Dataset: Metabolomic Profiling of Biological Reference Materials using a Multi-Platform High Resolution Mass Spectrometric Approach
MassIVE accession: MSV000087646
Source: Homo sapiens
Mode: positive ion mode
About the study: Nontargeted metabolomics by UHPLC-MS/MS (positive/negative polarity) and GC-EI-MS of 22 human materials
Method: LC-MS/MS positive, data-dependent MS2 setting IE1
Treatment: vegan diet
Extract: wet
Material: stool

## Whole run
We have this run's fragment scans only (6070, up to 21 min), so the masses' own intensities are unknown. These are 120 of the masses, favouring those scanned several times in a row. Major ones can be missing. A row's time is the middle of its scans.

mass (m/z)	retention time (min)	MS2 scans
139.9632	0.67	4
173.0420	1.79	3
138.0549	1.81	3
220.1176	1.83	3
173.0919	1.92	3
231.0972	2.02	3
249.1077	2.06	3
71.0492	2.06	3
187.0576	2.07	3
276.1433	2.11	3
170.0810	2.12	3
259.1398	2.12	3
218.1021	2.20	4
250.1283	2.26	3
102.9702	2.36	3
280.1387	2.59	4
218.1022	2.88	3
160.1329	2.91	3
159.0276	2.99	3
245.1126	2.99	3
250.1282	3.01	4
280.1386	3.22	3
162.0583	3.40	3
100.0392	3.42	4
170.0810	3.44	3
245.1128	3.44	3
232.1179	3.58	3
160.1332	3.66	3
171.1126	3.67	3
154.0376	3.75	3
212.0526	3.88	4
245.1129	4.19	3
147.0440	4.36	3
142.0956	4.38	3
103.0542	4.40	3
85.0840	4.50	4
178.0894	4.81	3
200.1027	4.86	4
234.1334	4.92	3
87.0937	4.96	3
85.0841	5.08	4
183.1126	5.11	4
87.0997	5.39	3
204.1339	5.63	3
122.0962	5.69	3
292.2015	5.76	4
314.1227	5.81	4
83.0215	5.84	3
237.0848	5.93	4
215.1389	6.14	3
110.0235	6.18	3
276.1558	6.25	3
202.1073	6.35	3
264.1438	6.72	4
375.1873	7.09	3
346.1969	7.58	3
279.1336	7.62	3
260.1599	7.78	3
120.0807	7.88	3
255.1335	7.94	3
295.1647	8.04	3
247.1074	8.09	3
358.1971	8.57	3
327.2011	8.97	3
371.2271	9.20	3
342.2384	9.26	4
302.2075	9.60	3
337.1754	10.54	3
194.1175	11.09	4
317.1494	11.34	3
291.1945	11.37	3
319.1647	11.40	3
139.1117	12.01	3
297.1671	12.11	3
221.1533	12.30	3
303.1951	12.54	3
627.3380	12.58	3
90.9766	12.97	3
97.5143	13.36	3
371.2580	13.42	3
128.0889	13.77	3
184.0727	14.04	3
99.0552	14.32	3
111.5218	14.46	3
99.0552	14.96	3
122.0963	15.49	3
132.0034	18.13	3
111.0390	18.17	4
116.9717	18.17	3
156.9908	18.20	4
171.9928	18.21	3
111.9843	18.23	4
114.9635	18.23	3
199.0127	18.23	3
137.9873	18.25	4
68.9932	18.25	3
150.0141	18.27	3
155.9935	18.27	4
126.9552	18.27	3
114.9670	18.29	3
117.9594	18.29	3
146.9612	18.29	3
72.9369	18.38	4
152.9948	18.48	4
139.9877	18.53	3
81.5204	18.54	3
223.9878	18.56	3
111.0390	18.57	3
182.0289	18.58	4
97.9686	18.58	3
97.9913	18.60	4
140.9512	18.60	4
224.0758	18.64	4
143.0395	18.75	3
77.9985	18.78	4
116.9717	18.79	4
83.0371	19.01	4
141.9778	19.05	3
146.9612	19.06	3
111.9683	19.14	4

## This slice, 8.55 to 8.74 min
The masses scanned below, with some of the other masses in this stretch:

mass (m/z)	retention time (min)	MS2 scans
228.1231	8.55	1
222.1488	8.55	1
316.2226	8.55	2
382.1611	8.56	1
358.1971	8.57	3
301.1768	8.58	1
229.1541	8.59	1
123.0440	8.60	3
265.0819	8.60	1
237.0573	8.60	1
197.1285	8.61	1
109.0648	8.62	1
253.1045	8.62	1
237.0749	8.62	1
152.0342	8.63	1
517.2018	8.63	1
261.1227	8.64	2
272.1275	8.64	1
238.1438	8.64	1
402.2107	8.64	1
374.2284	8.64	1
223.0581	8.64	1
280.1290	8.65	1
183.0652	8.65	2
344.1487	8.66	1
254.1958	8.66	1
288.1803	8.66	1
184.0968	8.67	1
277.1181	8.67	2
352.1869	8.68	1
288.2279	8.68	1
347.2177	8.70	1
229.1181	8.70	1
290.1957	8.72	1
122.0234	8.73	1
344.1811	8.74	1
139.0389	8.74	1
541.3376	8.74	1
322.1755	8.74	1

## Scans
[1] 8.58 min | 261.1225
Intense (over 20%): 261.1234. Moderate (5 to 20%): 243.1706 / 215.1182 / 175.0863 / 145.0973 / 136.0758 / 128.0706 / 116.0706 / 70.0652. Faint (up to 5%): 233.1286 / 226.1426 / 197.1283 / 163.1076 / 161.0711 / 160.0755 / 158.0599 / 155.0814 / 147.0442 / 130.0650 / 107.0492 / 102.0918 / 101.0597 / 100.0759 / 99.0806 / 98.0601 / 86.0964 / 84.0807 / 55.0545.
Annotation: Tentatively cyclo(tyrosyl-prolyl), O=C1NC(Cc2ccc(O)cc2)C(=O)N2CCCC12 or a related isomer (C14H16N2O3, [M+H]+).
Possible structures for C14H16N2O3 [M+H]+ (probability):
0.26 cyclo(tyrosyl-prolyl), O=C1NC(Cc2ccc(O)cc2)C(=O)N2CCCC12
0.74 other
Peak formulas, by exact mass:
55.0545 = C4H7+
70.0652 = C4H8N+
84.0807 = C5H10N+
86.0964 = C5H12N+
98.0601 = C5H8NO+
99.0806 = C6H11O+
100.0759 = C5H10NO+
101.0597 = C5H9O2+
102.0918 = C5H12NO+
107.0492 = C7H7O+
116.0706 = C5H10NO2+
128.0706 = C6H10NO2+
130.0650 = C9H8N+
136.0758 = C8H10NO+
145.0973 = C6H13N2O2+
147.0442 = C9H7O2+
155.0814 = C7H11N2O2+
158.0599 = C10H8NO+
160.0755 = C10H10NO+
161.0711 = C9H9N2O+
175.0863 = C10H11N2O+
215.1182 = C13H15N2O+
233.1286 = C13H17N2O2+
261.1234 = precursor

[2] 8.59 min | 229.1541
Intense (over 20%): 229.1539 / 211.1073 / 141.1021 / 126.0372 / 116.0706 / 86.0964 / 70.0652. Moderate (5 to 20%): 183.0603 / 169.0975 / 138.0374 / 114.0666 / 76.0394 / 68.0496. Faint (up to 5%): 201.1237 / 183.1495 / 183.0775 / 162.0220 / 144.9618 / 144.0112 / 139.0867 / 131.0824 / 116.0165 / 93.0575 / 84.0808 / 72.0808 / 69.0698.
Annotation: Composition C11H21N2O3+; not identified further. This scan alone may not settle the call.

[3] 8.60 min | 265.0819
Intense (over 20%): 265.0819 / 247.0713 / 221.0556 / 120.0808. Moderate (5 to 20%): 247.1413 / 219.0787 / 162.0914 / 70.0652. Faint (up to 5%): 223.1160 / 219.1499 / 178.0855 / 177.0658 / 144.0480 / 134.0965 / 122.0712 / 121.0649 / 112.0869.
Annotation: C12H13N2O5+; most likely C12H12N2O5 as [M+H]+. No structure assigned.
Peak formulas, by exact mass:
70.0652 = C4H8N+
120.0808 = C8H10N+
162.0914 = C10H12NO+
221.0556 = C10H9N2O4+
247.0713 = C12H11N2O4+
265.0819 = precursor

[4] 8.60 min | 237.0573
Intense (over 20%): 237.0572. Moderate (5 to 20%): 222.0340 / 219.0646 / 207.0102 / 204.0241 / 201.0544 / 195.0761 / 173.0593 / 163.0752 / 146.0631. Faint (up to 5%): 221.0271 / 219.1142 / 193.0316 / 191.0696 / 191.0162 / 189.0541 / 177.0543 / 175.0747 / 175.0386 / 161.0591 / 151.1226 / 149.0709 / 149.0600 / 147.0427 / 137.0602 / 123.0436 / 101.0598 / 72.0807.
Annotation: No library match. Formula: undetermined. Precursor loses CH4S to 189.0541. Small ions: 137.0602 C8H9O2+.

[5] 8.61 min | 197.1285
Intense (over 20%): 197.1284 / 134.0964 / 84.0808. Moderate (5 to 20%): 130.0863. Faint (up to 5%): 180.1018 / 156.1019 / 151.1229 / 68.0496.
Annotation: Composition C10H17N2O2+; not identified further. Likely class: Carboxylic acids and derivatives.
Peak formulas, by exact mass:
84.0808 = C5H10N+
130.0863 = C6H12NO2+
134.0964 = C9H12N+
197.1284 = precursor

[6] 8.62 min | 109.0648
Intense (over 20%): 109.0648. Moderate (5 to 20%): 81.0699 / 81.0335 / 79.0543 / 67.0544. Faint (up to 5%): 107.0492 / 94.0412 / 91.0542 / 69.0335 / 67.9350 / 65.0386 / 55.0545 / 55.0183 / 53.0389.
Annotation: C7H9O+; most likely C7H8O as [M+H]+. No structure assigned.
Peak formulas, by exact mass:
53.0389 = C4H5+
55.0183 = C3H3O+
55.0545 = C4H7+
65.0386 = C5H5+
67.0544 = C5H7+
69.0335 = C4H5O+
79.0543 = C6H7+
81.0335 = C5H5O+
81.0699 = C6H9+
91.0542 = C7H7+
94.0412 = C6H6O+•
109.0648 = precursor

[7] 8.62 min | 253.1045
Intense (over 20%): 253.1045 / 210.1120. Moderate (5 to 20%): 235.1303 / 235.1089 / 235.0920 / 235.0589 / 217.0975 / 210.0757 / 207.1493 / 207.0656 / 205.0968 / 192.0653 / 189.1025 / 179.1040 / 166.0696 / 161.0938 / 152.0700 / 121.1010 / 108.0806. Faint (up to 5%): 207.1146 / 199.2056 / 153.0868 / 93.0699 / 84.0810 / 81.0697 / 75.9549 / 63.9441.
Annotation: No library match. Formula: undetermined. Precursor loses C2H2O3 to 179.1040. Small ions: 121.1010 C9H13+, 108.0806 C7H10N+, 93.0699 C7H9+, 84.0810 C5H10N+, 81.0697 C6H9+.

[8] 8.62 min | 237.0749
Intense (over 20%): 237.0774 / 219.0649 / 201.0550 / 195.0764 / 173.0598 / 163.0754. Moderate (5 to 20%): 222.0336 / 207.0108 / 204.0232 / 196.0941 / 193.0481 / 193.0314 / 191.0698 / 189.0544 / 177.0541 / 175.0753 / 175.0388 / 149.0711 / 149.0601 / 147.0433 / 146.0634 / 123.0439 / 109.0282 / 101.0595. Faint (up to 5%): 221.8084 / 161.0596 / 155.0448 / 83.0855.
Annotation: Best ion formula, uncertain: C12H13O5+.
Peak formulas, by exact mass:
101.0595 = C5H9O2+
109.0282 = C6H5O2+
123.0439 = C7H7O2+
147.0433 = C9H7O2+
149.0601 = C9H9O2+
161.0596 = C10H9O2+
163.0754 = C10H11O2+
173.0598 = C11H9O2+
175.0388 = C10H7O3+
175.0753 = C11H11O2+
177.0541 = C10H9O3+
189.0544 = C11H9O3+
191.0698 = C11H11O3+
201.0550 = C12H9O3+
219.0649 = C12H11O4+
237.0774 = precursor

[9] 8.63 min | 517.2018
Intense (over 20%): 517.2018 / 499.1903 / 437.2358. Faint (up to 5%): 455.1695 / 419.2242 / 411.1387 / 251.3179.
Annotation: C18H39NaO13P+; most likely C18H39O13P as [M+Na]+. No structure assigned.
Possible structures for C18H39O13P [M+Na]+ (probability):
0.16 O=P(O)(O)OCCOCCOCCOCCOCCOCCOCCOCCOCCO (in silico)
0.84 other
Peak formulas, by exact mass:
419.2242 = C18H36NaO9+
437.2358 = C18H38NaO10+
499.1903 = C18H37NaO12P+
517.2018 = precursor

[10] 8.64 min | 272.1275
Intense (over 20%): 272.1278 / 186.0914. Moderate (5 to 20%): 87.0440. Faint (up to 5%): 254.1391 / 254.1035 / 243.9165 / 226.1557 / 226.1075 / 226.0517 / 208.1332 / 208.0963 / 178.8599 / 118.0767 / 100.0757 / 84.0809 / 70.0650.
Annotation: Composition C16H18NO3+; not identified further.
Peak formulas, by exact mass:
87.0440 = C4H7O2+
186.0914 = C12H12NO+
208.0963 = C11H14NO3+
272.1278 = precursor

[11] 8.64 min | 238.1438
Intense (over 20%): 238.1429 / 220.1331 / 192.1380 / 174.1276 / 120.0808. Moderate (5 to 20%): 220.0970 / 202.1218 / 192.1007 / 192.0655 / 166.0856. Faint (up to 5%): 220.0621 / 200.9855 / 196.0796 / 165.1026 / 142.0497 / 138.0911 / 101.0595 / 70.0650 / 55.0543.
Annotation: C13H20NO3+; most likely C13H19NO3 as [M+H]+. No structure assigned. Likely class: Carboxylic acids and derivatives.
Possible structures for C13H19NO3 [M+H]+ (probability):
0.11 CC(O)C(C)NC(Cc1ccccc1)C(=O)O (in silico)
0.89 other
Peak formulas, by exact mass:
55.0543 = C4H7+
70.0650 = C4H8N+
101.0595 = C5H9O2+
120.0808 = C8H10N+
138.0911 = C8H12NO+
142.0497 = C6H8NO3+
166.0856 = C9H12NO2+
174.1276 = C12H16N+
192.1380 = C12H18NO+
202.1218 = C13H16NO+
220.1331 = C13H18NO2+
238.1429 = precursor

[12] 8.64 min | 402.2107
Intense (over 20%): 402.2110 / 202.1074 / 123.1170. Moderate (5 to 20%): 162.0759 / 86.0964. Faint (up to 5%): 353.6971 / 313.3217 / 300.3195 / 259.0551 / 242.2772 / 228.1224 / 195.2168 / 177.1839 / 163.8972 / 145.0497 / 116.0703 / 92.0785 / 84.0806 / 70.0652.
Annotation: C19H32NO8+; most likely C19H31NO8 as [M+H]+. No structure assigned.
Possible structures for C19H31NO8 [M+H]+ (probability):
0.22 CC1(C)CC(OC(=O)CCC(=O)O)CC(C)(C)N1CCOC(=O)CCC(=O)O (in silico)
0.78 other
Peak formulas, by exact mass:
86.0964 = C5H12N+
116.0703 = C5H10NO2+
123.1170 = C9H15+
162.0759 = C6H12NO4+
202.1074 = C9H16NO4+
228.1224 = C11H18NO4+
402.2110 = precursor

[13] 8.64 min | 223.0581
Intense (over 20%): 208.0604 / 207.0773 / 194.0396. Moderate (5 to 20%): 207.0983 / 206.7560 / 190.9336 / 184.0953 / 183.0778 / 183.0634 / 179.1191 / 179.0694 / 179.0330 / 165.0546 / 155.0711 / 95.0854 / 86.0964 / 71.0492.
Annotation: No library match. Formula: undetermined. Precursor loses CO2 to 179.0694. Small ions: 95.0854 C7H11+, 71.0492 C4H7O+.

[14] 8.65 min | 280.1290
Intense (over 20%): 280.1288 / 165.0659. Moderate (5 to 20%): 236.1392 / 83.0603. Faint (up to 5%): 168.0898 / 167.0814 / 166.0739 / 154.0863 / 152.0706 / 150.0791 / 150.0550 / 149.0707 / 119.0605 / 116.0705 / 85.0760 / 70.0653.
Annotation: Formula only (level 4): C13H17N3O4, [M+H]+.
Peak formulas, by exact mass:
83.0603 = C4H7N2+
149.0707 = C8H9N2O+
150.0550 = C8H8NO2+
152.0706 = C8H10NO2+
154.0863 = C8H12NO2+
165.0659 = C8H9N2O2+
167.0814 = C8H11N2O2+
236.1392 = C12H18N3O2+
280.1288 = precursor

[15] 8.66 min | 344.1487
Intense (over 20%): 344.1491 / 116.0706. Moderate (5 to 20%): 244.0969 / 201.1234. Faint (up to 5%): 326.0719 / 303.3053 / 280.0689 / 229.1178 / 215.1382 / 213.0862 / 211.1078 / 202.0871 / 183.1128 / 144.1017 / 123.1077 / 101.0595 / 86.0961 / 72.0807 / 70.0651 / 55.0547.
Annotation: Best ion formula, uncertain: C19H22NO5+.
Peak formulas, by exact mass:
55.0547 = C4H7+
70.0651 = C4H8N+
86.0961 = C5H12N+
101.0595 = C5H9O2+
116.0706 = C5H10NO2+
244.0969 = C14H14NO3+
344.1491 = precursor

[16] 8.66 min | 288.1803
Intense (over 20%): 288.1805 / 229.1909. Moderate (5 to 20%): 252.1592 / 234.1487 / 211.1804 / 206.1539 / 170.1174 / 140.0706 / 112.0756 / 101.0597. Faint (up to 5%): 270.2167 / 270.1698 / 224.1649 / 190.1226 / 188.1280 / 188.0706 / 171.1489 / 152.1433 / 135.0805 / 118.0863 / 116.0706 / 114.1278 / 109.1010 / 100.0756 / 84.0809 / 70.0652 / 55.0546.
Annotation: C14H26NO5+; most likely C14H25NO5 as [M+H]+. No structure assigned.
Peak formulas, by exact mass:
100.0756 = C5H10NO+
101.0597 = C5H9O2+
109.1010 = C8H13+
112.0756 = C6H10NO+
114.1278 = C7H16N+
140.0706 = C7H10NO2+
152.1433 = C10H18N+
170.1174 = C9H16NO2+
188.1280 = C9H18NO3+
206.1539 = C13H20NO+
234.1487 = C14H20NO2+
252.1592 = C14H22NO3+
270.1698 = C14H24NO4+
288.1805 = precursor

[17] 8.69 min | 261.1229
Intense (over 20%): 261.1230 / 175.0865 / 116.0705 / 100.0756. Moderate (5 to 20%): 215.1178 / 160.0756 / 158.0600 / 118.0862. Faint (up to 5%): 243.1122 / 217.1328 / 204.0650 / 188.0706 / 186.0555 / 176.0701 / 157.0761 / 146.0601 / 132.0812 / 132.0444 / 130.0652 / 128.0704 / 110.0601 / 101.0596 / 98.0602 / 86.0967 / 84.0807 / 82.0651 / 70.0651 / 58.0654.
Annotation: C14H17N2O3+; most likely C14H16N2O3 as [M+H]+. No structure assigned.
Possible structures for C14H16N2O3 [M+H]+ (probability):
0.07 CC1(C)NC(C(=O)O)CC12C(=O)Nc1ccccc12 (in silico)
0.03 CCC1NC(C(=O)O)CC12C(=O)Nc1ccccc12 (in silico)
0.90 other
Peak formulas, by exact mass:
58.0654 = C3H8N+
70.0651 = C4H8N+
82.0651 = C5H8N+
84.0807 = C5H10N+
98.0602 = C5H8NO+
100.0756 = C5H10NO+
101.0596 = C5H9O2+
110.0601 = C6H8NO+
116.0705 = C5H10NO2+
118.0862 = C5H12NO2+
128.0704 = C6H10NO2+
130.0652 = C9H8N+
132.0444 = C8H6NO+
146.0601 = C9H8NO+
158.0600 = C10H8NO+
160.0756 = C10H10NO+
175.0865 = C10H11N2O+
176.0701 = C10H10NO2+
186.0555 = C11H8NO2+
188.0706 = C11H10NO2+
204.0650 = C11H10NO3+
215.1178 = C13H15N2O+
217.1328 = C13H17N2O+
243.1122 = C14H15N2O2+
261.1230 = precursor

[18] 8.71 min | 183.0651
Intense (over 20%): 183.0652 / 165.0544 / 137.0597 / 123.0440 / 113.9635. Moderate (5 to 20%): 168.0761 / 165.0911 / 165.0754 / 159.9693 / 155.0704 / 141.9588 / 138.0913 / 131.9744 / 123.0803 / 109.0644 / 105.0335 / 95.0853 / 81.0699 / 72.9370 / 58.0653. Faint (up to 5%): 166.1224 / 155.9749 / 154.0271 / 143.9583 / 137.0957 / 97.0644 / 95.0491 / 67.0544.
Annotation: Tentatively 3,5-Dihydroxyphenylpropionoic acid, O=C(O)CCc1cc(O)cc(O)c1 (C9H10O4, [M+H]+).
Possible structures for C9H10O4 [M+H]+ (probability):
0.59 3,5-Dihydroxyphenylpropionoic acid, O=C(O)CCc1cc(O)cc(O)c1
0.41 other
Peak formulas, by exact mass:
81.0699 = C6H9+
95.0491 = C6H7O+
95.0853 = C7H11+
97.0644 = C6H9O+
105.0335 = C7H5O+
109.0644 = C7H9O+
123.0440 = C7H7O2+
137.0597 = C8H9O2+
155.0704 = C8H11O3+
165.0544 = C9H9O3+
183.0652 = precursor

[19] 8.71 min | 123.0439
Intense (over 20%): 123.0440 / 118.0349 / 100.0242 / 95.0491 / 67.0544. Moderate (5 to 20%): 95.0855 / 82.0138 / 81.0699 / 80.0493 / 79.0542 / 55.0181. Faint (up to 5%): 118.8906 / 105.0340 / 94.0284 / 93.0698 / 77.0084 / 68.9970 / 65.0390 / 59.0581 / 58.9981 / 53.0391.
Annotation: C7H7O2+; most likely C7H6O2 as [M+H]+. No structure assigned.

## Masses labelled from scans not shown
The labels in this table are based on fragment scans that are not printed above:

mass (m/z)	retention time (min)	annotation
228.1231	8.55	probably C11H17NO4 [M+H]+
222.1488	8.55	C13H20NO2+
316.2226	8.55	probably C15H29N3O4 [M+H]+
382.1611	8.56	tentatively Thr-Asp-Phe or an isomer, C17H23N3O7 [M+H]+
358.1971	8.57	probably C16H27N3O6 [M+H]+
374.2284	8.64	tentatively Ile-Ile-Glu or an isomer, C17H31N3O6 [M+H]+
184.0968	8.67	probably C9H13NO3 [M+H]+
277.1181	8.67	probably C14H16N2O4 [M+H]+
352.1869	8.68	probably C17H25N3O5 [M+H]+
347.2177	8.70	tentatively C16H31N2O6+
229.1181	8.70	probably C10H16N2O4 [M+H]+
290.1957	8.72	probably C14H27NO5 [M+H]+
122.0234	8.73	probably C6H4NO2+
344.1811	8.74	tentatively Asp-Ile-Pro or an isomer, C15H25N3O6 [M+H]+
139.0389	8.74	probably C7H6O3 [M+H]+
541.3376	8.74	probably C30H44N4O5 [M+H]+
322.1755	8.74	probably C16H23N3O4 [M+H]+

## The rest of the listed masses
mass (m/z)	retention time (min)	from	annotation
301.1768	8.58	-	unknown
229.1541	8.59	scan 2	probably C11H21N2O3+
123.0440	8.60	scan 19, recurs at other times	probably C7H6O2 [M+H]+ (perhaps background, or a peak's tail)
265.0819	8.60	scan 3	probably C12H12N2O5 [M+H]+
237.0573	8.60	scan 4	unknown
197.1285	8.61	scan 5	C10H17N2O2+
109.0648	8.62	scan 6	probably C7H8O [M+H]+
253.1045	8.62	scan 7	unknown
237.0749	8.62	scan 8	tentatively C12H13O5+
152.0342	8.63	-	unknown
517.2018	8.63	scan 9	probably C18H39O13P [M+Na]+
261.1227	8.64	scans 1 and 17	tentatively cyclo(tyrosyl-prolyl) or an isomer, C14H16N2O3 [M+H]+
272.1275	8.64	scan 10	C16H18NO3+
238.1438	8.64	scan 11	probably C13H19NO3 [M+H]+
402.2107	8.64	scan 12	probably C19H31NO8 [M+H]+
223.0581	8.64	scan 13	unknown
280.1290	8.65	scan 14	probably C13H17N3O4 [M+H]+
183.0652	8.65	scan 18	tentatively 3,5-Dihydroxyphenylpropionoic acid, C9H10O4 [M+H]+
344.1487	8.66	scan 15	tentatively C19H22NO5+
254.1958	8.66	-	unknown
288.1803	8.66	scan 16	probably C14H25NO5 [M+H]+
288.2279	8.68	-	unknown